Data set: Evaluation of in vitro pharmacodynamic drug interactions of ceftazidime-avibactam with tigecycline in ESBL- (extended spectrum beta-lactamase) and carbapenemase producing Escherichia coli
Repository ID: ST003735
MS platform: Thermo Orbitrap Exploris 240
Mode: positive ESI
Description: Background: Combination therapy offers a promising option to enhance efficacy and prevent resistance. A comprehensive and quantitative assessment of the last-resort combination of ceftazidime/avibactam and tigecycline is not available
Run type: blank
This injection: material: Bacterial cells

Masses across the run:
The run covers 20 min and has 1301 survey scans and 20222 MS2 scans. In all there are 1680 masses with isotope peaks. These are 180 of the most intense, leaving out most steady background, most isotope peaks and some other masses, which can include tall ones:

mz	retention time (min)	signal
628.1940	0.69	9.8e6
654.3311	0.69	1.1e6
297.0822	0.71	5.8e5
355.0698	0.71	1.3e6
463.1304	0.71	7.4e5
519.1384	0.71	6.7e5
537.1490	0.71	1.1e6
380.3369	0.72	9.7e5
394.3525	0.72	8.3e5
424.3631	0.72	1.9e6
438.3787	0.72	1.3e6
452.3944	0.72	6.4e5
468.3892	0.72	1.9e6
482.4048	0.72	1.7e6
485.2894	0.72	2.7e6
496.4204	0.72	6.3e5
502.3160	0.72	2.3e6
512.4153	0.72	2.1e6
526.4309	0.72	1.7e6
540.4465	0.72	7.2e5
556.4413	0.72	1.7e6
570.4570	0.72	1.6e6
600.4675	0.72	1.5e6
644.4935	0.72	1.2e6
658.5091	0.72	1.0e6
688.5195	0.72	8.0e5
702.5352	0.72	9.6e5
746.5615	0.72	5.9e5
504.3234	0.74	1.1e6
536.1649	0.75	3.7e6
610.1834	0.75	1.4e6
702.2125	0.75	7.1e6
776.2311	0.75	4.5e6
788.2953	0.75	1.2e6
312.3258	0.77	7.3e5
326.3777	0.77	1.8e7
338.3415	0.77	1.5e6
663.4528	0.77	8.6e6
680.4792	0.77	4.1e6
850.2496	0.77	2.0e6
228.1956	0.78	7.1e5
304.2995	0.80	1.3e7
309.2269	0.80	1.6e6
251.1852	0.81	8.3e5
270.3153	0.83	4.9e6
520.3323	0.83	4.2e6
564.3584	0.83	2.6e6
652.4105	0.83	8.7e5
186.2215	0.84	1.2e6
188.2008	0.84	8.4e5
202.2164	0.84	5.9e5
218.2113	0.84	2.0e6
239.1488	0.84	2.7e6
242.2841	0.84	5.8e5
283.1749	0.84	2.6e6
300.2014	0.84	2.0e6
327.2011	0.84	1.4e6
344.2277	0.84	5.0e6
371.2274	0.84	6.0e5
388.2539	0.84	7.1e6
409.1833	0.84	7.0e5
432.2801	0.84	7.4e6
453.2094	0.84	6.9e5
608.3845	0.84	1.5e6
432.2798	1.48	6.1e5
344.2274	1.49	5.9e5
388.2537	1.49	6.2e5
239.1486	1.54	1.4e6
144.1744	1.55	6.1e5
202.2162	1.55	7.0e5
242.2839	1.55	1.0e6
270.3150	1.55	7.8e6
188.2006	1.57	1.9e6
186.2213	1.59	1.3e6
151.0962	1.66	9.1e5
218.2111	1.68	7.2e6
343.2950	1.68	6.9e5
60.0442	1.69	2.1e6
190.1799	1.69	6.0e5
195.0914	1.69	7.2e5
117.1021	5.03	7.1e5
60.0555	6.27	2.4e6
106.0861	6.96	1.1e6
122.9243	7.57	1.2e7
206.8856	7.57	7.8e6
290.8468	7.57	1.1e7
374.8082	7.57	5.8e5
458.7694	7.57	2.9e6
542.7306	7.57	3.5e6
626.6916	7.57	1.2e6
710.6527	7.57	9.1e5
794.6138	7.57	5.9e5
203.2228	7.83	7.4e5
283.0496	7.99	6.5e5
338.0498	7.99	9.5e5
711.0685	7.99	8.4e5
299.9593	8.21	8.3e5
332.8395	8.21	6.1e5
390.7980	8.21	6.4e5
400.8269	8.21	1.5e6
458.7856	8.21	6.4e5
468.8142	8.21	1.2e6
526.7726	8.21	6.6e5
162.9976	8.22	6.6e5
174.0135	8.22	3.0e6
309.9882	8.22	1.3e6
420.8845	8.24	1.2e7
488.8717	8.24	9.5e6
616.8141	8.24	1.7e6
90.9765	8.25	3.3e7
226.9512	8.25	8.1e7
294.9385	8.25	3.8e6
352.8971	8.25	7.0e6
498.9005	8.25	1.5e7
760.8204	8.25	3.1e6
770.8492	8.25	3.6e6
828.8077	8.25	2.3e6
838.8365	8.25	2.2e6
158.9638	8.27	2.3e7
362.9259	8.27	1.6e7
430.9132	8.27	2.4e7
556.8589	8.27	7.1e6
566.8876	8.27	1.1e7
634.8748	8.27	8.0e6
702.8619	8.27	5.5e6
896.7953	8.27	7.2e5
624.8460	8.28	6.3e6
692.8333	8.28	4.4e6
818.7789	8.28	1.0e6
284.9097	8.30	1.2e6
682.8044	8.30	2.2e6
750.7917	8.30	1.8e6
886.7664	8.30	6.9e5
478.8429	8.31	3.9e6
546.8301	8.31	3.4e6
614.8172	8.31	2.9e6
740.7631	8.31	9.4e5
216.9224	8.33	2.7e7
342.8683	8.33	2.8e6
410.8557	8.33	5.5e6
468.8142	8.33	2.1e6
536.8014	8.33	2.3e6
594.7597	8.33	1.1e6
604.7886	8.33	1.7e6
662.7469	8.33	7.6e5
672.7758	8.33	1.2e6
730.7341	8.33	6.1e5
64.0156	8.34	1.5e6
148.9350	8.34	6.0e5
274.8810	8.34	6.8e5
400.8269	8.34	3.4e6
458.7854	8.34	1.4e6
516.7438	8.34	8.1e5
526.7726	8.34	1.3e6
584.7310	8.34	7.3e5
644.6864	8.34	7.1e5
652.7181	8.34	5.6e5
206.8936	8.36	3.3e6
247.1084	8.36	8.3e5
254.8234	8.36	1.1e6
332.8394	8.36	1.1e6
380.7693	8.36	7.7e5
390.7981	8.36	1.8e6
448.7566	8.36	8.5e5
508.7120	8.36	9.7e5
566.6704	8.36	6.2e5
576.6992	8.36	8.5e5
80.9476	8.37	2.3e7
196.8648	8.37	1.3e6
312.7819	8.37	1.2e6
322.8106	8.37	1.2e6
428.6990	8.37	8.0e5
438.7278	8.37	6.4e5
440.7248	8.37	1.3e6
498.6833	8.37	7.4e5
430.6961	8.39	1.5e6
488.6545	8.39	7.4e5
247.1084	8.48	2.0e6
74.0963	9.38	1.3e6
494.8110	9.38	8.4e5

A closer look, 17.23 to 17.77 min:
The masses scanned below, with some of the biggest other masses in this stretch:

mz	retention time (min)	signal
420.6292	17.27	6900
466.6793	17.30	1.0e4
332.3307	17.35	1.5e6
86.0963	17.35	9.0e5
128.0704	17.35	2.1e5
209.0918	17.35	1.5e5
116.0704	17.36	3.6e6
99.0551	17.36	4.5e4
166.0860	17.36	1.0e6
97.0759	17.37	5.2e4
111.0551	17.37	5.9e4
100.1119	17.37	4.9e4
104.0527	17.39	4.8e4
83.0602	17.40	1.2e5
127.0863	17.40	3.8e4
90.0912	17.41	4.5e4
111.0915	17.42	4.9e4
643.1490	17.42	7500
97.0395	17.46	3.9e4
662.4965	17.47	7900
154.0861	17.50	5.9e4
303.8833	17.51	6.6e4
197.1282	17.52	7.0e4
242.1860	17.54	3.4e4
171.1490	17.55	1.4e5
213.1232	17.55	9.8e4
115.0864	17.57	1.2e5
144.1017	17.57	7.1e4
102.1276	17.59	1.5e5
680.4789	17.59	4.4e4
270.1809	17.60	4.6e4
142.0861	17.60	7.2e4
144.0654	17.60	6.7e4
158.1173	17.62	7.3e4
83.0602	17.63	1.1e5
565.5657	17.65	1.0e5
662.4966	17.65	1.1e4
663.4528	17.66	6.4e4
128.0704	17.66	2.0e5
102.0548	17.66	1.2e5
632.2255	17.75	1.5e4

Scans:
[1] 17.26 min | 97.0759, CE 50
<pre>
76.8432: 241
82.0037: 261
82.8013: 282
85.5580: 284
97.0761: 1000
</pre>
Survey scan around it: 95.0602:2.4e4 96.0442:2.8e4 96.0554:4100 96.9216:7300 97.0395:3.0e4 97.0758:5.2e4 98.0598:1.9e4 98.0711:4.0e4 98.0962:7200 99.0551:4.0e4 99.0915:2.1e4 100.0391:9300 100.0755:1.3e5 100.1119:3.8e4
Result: Ion formula probably C5H9N2+. This ion alone may not settle the call.

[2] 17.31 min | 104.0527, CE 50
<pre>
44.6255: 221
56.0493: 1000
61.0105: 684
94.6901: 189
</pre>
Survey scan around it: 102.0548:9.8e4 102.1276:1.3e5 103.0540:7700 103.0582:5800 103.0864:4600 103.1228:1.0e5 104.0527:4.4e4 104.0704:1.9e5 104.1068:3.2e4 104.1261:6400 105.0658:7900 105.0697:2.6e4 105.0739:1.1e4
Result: The ion is C4H10NS+. Possibly formed in the source. (p = 1.00) The spectrum may be mixed.
Peaks:
- 61.0105 C2H5S+ (C2H5N lost)
- 56.0493 C3H6N+ (CH4S lost)

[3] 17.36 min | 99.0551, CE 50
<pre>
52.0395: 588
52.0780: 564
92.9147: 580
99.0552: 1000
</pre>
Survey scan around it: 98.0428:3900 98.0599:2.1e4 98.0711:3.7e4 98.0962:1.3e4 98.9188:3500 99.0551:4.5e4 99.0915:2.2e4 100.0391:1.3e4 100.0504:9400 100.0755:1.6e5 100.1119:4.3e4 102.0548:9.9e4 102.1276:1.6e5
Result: Ion formula probably C4H7N2O+. Possibly formed in the source. Some main peaks are unassigned, so the spectrum may be mixed.

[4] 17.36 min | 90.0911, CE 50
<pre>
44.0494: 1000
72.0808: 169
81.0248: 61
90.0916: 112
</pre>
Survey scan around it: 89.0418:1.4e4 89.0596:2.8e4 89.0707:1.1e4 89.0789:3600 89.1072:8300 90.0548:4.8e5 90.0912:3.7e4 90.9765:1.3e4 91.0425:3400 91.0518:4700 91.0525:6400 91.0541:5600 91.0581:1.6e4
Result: Likely formula C4H11NO ([M+H]+, ion C4H12NO+). (p = 0.83) The spectrum may be mixed.
Peaks:
- 90.0916 precursor
- 72.0808 C4H10N+ (H2O lost)
- 44.0494 C2H6N+ (C2H6O lost)
Structure candidates for C4H11NO [M+H]+, most likely first:
- Dimethylethanolamine, CN(C)CCO 30%
- 2-(ethylamino)ethanol, CCNCCO 6%
- not listed 64%

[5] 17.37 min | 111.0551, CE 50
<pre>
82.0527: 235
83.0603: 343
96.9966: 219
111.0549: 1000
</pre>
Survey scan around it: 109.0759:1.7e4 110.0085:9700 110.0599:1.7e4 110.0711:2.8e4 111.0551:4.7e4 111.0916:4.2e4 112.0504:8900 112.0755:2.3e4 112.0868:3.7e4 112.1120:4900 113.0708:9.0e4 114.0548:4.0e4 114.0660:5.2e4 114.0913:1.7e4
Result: Likely formula C5H6N2O ([M+H]+, ion C5H7N2O+). (p = 0.74).
Peaks:
- 111.0549 precursor
- 83.0603 C4H7N2+ (CO lost)
Structure candidates for C5H6N2O [M+H]+, most likely first:
- Imidazole-4-acetaldehyde, O=CCc1c[nH]cn1 16%
- not listed 84%

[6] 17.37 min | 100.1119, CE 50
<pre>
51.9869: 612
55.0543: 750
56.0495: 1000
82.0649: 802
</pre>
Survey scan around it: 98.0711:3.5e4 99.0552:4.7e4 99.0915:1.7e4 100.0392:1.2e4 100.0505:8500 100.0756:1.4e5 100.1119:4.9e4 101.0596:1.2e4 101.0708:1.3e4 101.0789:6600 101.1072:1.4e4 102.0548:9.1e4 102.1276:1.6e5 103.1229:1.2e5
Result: Likely formula C6H13N ([M+H]+, ion C6H14N+). (p = 0.81) The spectrum may be mixed.
Peaks:
- 56.0495 C3H6N+ (C3H8 lost)
- 55.0543 C4H7+ (C2H7N lost)
Structure candidates for C6H13N [M+H]+, most likely first:
- Hexamethyleneimine, C1CCCNCC1 32%
- 4-Methylpiperidine, CC1CCNCC1 19%
- 2-ethyl-3-methylcyclopropan-1-amine, CCC1C(C)C1N 4%
- not listed 45%

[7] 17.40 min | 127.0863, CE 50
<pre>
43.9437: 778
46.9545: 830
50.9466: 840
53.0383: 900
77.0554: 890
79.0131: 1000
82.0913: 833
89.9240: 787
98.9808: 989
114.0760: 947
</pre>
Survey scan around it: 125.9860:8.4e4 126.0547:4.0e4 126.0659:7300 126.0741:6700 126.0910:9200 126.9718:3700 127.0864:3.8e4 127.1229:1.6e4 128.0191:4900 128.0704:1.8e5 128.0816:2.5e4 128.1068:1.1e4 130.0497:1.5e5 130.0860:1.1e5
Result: Ion formula probably C6H11N2O+. This ion alone may not settle the call. Some main peaks are unassigned, so the spectrum may be mixed.

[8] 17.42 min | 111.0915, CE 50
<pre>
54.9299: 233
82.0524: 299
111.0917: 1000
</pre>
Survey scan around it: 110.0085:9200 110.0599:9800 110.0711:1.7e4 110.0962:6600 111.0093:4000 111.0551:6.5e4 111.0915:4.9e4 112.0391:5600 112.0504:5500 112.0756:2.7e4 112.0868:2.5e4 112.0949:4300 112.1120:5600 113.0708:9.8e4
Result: The ion is C6H11N2+. This ion alone may not settle the call. (p = 0.96)

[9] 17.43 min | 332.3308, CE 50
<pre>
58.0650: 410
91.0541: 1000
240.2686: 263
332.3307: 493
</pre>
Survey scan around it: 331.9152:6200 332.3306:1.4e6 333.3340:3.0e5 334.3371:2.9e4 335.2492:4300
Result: [M]+ of C23H42N: Benzyl-dimethyl-tetradecylammonium, CCCCCCCCCCCCCC[N+](C)(C)Cc1ccccc1, or an isomer much like it. (p = 0.97).
Peaks:
- 332.3307 precursor
- 240.2686 C16H34N+ (C7H8 lost)
- 91.0541 C7H7+
- 58.0650 C3H8N+

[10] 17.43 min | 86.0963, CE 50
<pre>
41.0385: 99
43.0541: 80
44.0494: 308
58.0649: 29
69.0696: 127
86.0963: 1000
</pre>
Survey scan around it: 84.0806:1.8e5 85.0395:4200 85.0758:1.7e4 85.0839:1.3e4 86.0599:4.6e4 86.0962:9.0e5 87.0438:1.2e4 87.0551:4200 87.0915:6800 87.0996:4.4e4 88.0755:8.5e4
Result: The ion is C5H12N+. (p = 1.00).
Peaks:
- 86.0963 precursor
- 69.0696 C5H9+ (NH3 lost)
- 58.0649 C3H8N+ (C2H4 lost)
- 44.0494 C2H6N+ (C3H6 lost)
- 43.0541 C3H7+ (C2H5N lost)
- 41.0385 C3H5+ (C2H7N lost)

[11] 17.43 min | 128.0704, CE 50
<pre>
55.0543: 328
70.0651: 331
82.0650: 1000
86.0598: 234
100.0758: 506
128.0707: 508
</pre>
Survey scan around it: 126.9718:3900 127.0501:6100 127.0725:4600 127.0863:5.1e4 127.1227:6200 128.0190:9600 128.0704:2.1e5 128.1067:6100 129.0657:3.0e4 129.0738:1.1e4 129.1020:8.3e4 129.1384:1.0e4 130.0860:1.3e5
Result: Likely formula C6H9NO2 ([M+H]+, ion C6H10NO2+). (p = 0.75).
Peaks:
- 128.0707 precursor
- 100.0758 C5H10NO+ (CO lost)
- 86.0598 C4H8NO+ (C2H2O lost)
- 82.0650 C5H8N+ (CH2O2 lost)
- 70.0651 C4H8N+ (C2H2O2 lost)
- 55.0543 C4H7+ (C2H3NO2 lost)

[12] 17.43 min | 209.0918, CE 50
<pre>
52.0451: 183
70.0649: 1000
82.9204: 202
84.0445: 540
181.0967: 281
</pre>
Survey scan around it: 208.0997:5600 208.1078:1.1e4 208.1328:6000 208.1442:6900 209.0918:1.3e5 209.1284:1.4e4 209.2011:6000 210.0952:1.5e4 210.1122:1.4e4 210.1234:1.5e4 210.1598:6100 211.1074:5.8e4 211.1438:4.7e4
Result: The ion is C10H13N2O3+. (p = 0.99).
Peaks:
- 181.0967 C9H13N2O2+ (CO lost)
- 84.0445 C4H6NO+ (C6H7NO2 lost)
- 70.0649 C4H8N+ (C6H5NO3 lost)

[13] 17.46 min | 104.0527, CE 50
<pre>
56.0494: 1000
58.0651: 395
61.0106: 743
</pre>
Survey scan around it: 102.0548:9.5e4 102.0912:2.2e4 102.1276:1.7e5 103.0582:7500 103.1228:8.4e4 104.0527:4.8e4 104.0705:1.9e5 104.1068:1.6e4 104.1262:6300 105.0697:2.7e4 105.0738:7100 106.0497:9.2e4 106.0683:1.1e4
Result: Likely formula C4H9NS ([M+H]+, ion C4H10NS+). (p = 0.94).
Peaks:
- 61.0106 C2H5S+ (C2H5N lost)
- 58.0651 C3H8N+ (CH2S lost)
- 56.0494 C3H6N+ (CH4S lost)
Structure candidates for C4H9NS [M+H]+, most likely first:
- CSCCC=N (in silico) 17%
- 1-(methylsulfanylmethyl)aziridine, CSCN1CC1 10%
- N-(methylsulfanylmethyl)ethenamine, C=CNCSC 5%
- not listed 68%

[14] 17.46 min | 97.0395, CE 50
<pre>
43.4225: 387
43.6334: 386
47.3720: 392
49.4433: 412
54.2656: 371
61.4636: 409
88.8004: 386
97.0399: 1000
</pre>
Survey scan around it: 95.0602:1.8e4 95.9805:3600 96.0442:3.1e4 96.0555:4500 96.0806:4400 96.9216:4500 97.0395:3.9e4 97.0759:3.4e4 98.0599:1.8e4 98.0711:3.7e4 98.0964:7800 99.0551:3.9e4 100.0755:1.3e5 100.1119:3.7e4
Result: Ion formula probably C4H5N2O+. This ion alone may not settle the call.

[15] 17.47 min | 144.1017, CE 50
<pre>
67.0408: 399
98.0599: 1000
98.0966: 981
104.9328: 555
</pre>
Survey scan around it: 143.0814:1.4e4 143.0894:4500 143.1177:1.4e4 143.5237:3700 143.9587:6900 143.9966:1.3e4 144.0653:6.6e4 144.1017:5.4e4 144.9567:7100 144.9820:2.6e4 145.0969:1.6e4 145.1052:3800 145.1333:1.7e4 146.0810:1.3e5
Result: The ion is C7H14NO2+. (p = 1.00).
Peaks:
- 98.0966 C6H12N+ (CH2O2 lost)
- 98.0599 C5H8NO+ (C2H6O lost)

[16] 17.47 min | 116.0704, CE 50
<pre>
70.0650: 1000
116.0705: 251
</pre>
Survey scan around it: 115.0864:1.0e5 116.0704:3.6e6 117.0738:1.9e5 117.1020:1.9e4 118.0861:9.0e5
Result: The ion is C5H10NO2+. This ion alone may not settle the call. (p = 0.98).
Peaks:
- 116.0705 precursor
- 70.0650 C4H8N+ (CH2O2 lost)

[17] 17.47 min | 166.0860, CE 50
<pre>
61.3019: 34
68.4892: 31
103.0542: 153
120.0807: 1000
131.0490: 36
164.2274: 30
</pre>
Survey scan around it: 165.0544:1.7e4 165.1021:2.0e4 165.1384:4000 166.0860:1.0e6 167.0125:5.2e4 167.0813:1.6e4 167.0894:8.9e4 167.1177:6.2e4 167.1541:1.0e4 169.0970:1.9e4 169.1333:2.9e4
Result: C9H11NO2, seen as [M+H]+; assigned to Phenylalanine, NC(Cc1ccccc1)C(=O)O. (p = 0.95).
Peaks:
- 120.0807 C8H10N+ phenylalanine immonium
- 103.0542 C8H7+ (CH5NO2 lost)
Structure candidates for C9H11NO2 [M+H]+, most likely first:
- Phenylalanine, NC(Cc1ccccc1)C(=O)O 95%
- not listed 5%

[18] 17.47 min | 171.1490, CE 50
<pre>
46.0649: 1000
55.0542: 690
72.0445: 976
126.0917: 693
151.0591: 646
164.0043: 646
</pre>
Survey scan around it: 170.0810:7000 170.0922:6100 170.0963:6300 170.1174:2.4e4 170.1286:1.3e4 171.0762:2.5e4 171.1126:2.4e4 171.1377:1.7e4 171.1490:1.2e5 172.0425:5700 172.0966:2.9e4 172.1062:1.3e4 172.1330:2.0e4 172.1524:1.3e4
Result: Likely formula C9H18N2O ([M+H]+, ion C9H19N2O+). (p = 0.93).
Peaks:
- 126.0917 C7H12NO+ (C2H7N lost)
- 72.0445 C3H6NO+ (C6H13N lost)
- 55.0542 C4H7+ (C5H12N2O lost)
- 46.0649 C2H8N+ (C7H11NO lost)
Structure candidates for C9H18N2O [M+H]+, most likely first:
- 3-Cyclohexyl-1,1-dimethylurea, CN(C)C(=O)NC1CCCCC1 25%
- not listed 75%

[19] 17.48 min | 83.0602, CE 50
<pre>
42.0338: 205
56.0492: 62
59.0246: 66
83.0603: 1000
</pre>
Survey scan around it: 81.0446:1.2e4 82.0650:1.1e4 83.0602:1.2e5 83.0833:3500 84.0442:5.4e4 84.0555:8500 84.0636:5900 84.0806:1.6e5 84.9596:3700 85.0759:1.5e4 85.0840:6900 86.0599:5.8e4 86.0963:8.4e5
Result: The ion is C4H7N2+. (p = 1.00).
Peaks:
- 83.0603 precursor
- 56.0492 C3H6N+ (HCN lost)
- 42.0338 C2H4N+ (C2H3N lost)

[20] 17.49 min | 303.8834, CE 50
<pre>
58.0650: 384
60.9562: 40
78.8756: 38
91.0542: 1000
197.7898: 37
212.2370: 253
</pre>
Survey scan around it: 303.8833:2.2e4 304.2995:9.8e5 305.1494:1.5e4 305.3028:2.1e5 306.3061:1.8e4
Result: Unassigned. The spectrum may be mixed.

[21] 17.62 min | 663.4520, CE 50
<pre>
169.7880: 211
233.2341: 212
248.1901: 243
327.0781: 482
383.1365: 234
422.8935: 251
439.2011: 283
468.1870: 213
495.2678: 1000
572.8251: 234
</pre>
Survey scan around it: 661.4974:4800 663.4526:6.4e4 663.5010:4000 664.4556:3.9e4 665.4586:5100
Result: Ion formula probably C42H64O4P+.

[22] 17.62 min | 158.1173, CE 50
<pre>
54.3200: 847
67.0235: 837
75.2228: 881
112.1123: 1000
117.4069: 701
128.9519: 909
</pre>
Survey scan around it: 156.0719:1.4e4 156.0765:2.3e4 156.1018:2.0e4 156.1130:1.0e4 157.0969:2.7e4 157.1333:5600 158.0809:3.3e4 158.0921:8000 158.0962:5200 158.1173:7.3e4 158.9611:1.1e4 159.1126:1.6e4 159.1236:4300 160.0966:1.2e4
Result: The ion is C8H16NO2+. Some main peaks are unassigned, so the spectrum may be mixed.

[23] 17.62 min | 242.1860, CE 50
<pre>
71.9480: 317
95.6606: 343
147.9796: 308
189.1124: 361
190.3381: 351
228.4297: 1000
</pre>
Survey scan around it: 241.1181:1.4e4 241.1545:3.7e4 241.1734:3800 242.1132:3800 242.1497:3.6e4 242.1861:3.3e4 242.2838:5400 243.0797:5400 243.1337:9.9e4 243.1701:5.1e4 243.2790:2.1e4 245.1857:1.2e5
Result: The ion is C12H24N3O2+. A better scan would help confirm this. Some main peaks are unassigned, so the spectrum may be mixed. The spectrum may be mixed.

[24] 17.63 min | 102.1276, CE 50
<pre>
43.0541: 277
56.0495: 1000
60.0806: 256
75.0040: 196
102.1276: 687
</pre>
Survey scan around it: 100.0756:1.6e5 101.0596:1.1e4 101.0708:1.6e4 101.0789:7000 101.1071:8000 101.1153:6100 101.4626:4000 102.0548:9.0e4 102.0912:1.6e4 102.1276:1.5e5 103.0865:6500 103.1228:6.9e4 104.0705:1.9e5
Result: Likely formula C6H15N ([M+H]+, ion C6H16N+).

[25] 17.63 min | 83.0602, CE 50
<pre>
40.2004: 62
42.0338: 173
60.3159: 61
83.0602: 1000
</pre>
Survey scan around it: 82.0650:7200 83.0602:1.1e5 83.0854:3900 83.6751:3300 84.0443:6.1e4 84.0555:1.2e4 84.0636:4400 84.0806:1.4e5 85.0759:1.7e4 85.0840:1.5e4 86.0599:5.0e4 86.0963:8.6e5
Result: The ion is C4H7N2+. A better scan would help confirm this. (p = 0.98).
Peaks:
- 83.0602 precursor
- 42.0338 C2H4N+ (C2H3N lost)

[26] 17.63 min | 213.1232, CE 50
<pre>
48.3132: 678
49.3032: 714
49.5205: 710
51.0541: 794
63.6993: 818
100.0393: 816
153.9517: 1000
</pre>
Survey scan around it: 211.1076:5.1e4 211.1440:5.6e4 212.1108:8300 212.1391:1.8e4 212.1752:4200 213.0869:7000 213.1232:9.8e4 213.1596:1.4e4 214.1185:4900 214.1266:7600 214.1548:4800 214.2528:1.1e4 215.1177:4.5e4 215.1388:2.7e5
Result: The ion is C10H17N2O3+. A better scan would help confirm this. Some main peaks are unassigned, so the spectrum may be mixed.

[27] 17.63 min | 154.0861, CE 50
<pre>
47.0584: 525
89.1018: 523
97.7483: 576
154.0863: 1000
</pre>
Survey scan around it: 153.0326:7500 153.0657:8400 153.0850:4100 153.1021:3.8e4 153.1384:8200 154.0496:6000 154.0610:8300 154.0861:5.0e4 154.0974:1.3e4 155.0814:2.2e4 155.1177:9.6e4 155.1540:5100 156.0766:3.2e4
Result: The ion is C8H12NO2+. A better scan would help confirm this. Some main peaks are unassigned, so the spectrum may be mixed.

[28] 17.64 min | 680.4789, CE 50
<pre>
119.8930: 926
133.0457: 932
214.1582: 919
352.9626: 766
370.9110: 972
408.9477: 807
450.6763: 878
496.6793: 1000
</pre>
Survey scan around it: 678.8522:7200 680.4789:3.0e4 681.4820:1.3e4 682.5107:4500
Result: Ion formula probably C42H67NO4P+. This ion alone may not settle the call. Some main peaks are unassigned, so the spectrum may be mixed.

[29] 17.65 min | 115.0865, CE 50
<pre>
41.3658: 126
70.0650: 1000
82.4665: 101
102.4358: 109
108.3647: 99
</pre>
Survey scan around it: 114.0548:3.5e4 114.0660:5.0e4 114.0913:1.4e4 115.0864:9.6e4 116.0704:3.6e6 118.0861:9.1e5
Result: The ion is C5H11N2O+. A better scan would help confirm this. (p = 0.98).
Peaks:
- 70.0650 C4H8N+ (CH3NO lost)

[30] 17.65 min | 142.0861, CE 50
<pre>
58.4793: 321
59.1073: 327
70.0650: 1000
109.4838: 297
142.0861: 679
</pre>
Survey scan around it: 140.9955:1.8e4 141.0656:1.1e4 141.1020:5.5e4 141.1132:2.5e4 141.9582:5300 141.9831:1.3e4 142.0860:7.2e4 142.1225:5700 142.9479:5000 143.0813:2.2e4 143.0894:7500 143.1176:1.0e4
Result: The ion is C7H12NO2+. A better scan would help confirm this. (p = 0.98).
Peaks:
- 142.0861 precursor
- 70.0650 C4H8N+ (C3H4O2 lost)
Structure candidates for C7H11NO2 [M+H]+, most likely first:
- CC1OC(=O)C2CCCN12 24%
- not listed 76%

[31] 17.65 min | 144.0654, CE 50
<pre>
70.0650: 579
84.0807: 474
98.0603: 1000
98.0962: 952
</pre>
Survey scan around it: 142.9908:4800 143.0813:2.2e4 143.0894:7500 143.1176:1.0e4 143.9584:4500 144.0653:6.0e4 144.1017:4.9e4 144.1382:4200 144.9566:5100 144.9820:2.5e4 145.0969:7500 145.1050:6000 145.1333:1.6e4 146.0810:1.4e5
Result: Likely formula C6H9NO3 ([M+H]+, ion C6H10NO3+). (p = 0.84) The spectrum may be mixed.
Peaks:
- 98.0603 C5H8NO+ (CH2O2 lost)
- 70.0650 C4H8N+ (C2H2O3 lost)

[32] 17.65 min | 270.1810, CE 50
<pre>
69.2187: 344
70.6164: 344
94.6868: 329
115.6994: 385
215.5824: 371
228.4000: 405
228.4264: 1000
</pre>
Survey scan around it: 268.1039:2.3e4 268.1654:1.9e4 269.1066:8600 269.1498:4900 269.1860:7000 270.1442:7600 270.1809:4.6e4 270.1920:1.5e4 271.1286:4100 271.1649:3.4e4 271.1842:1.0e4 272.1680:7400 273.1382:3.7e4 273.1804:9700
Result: The ion is C13H24N3O3+. A better scan would help confirm this. Some main peaks are unassigned, so the spectrum may be mixed.

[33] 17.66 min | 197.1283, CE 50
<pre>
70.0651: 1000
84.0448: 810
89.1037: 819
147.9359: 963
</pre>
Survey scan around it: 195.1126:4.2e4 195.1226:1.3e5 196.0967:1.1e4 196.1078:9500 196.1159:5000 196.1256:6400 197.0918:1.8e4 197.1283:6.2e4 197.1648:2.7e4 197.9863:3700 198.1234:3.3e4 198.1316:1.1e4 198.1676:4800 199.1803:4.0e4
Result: Ion formula probably C10H17N2O2+. (p = 0.89).
Peaks:
- 84.0448 C4H6NO+ (C6H11NO lost)
- 70.0651 C4H8N+ (C6H9NO2 lost)
Structure candidates for C10H16N2O2 [M+H]+, most likely first:
- Fasoracetam, O=C1CCC(C(=O)N2CCCCC2)N1 12%
- not listed 88%

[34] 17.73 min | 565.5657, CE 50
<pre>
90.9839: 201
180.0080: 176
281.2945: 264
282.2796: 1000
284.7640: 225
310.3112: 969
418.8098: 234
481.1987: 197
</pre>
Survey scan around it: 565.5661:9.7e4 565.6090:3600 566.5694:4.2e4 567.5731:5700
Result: Likely formula C36H72N2O2 ([M+H]+, ion C36H73N2O2+). (p = 0.96).
Peaks:
- 310.3112 C20H40NO+
- 282.2796 C18H36NO+
- 281.2945 C18H37N2+
Structure candidates for C36H72N2O2 [M+H]+, most likely first:
- N-[2-(hexadecanoylamino)ethyl]octadecanamide, CCCCCCCCCCCCCCCCCC(=O)NCCNC(=O)CCCCCCCCCCCCCCC 51%
- not listed 49%

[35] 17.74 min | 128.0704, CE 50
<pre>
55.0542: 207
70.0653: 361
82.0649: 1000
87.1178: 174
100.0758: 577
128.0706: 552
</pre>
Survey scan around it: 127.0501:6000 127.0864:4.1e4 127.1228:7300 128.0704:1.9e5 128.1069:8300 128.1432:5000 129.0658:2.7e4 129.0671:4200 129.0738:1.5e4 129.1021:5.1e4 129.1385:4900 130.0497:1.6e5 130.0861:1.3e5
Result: Likely formula C6H9NO2 ([M+H]+, ion C6H10NO2+). (p = 0.80).
Peaks:
- 128.0706 precursor
- 100.0758 C5H10NO+ (CO lost)
- 82.0649 C5H8N+ (CH2O2 lost)
- 70.0653 C4H8N+ (C2H2O2 lost)
- 55.0542 C4H7+ (C2H3NO2 lost)

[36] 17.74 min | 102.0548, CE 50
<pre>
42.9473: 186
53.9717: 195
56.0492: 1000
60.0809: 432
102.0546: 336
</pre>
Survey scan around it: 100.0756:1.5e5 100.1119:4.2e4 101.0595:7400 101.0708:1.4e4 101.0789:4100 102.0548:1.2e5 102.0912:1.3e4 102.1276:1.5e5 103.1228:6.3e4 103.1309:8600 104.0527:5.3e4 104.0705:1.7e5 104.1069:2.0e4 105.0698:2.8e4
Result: The ion is C4H8NO2+. Possibly formed in the source. (p = 0.99).
Peaks:
- 102.0546 precursor
- 56.0492 C3H6N+ (CH2O2 lost)

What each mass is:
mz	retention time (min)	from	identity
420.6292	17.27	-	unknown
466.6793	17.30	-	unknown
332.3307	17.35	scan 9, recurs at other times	Benzyl-dimethyl-tetradecylammonium or an isomer, C23H42N [M]+, usually a lab contaminant (perhaps background, or a peak's tail)
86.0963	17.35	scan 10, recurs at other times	C5H12N+ (perhaps background, or a peak's tail)
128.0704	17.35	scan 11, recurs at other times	probably C6H9NO2 [M+H]+ (perhaps background, or a peak's tail)
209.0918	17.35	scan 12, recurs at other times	C10H13N2O3+ (perhaps background, or a peak's tail)
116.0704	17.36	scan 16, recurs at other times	probably C5H10NO2+ (perhaps background, or a peak's tail)
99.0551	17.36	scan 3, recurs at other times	tentatively C4H7N2O+ (the spectrum may be mixed) (perhaps background, or a peak's tail)
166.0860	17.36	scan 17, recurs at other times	Phenylalanine, C9H11NO2 [M+H]+ (perhaps background, or a peak's tail)
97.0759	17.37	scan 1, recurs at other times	tentatively C5H9N2+ (perhaps background, or a peak's tail)
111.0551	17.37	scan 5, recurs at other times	probably C5H6N2O [M+H]+ (perhaps background, or a peak's tail)
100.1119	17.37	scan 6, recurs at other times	probably C6H13N [M+H]+ (the spectrum may be mixed) (perhaps background, or a peak's tail)
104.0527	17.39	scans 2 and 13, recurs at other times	probably C4H9NS [M+H]+ (perhaps background, or a peak's tail)
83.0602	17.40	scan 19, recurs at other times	C4H7N2+ (perhaps background, or a peak's tail)
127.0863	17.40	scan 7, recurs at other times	tentatively C6H11N2O+ (the spectrum may be mixed) (perhaps background, or a peak's tail)
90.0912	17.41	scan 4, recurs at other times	probably C4H11NO [M+H]+ (the spectrum may be mixed) (perhaps background, or a peak's tail)
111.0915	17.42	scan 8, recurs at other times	probably C6H11N2+ (perhaps background, or a peak's tail)
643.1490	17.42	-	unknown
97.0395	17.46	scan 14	tentatively C4H5N2O+
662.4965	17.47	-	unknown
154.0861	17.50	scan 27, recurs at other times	probably C8H12NO2+ (the spectrum may be mixed) (perhaps background, or a peak's tail)
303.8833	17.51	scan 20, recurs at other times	unknown (perhaps background, or a peak's tail)
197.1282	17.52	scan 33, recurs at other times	tentatively C10H17N2O2+ (perhaps background, or a peak's tail)
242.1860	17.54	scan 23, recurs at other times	probably C12H24N3O2+ (the spectrum may be mixed) (perhaps background, or a peak's tail)
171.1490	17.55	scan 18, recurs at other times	probably C9H18N2O [M+H]+ (perhaps background, or a peak's tail)
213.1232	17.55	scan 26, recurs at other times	probably C10H17N2O3+ (the spectrum may be mixed) (perhaps background, or a peak's tail)
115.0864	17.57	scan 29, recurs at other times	probably C5H11N2O+ (perhaps background, or a peak's tail)
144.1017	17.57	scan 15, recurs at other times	C7H14NO2+ (perhaps background, or a peak's tail)
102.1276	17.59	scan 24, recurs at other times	probably C6H15N [M+H]+ (perhaps background, or a peak's tail)
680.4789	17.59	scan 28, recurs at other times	tentatively C42H67NO4P+ (the spectrum may be mixed) (perhaps background, or a peak's tail)
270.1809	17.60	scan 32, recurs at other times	probably C13H24N3O3+ (the spectrum may be mixed) (perhaps background, or a peak's tail)
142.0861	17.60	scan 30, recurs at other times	probably C7H12NO2+ (perhaps background, or a peak's tail)
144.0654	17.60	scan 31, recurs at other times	probably C6H9NO3 [M+H]+ (the spectrum may be mixed) (perhaps background, or a peak's tail)
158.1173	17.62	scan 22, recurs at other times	probably C8H16NO2+ (the spectrum may be mixed) (perhaps background, or a peak's tail)
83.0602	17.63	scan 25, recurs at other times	probably C4H7N2+ (perhaps background, or a peak's tail)
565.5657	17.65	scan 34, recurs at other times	probably C36H72N2O2 [M+H]+ (perhaps background, or a peak's tail)
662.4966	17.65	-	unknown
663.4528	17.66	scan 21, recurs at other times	tentatively C42H64O4P+ (perhaps background, or a peak's tail)
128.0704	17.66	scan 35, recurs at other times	probably C6H9NO2 [M+H]+ (perhaps background, or a peak's tail)
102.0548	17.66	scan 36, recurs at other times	C4H8NO2+ (perhaps background, or a peak's tail)
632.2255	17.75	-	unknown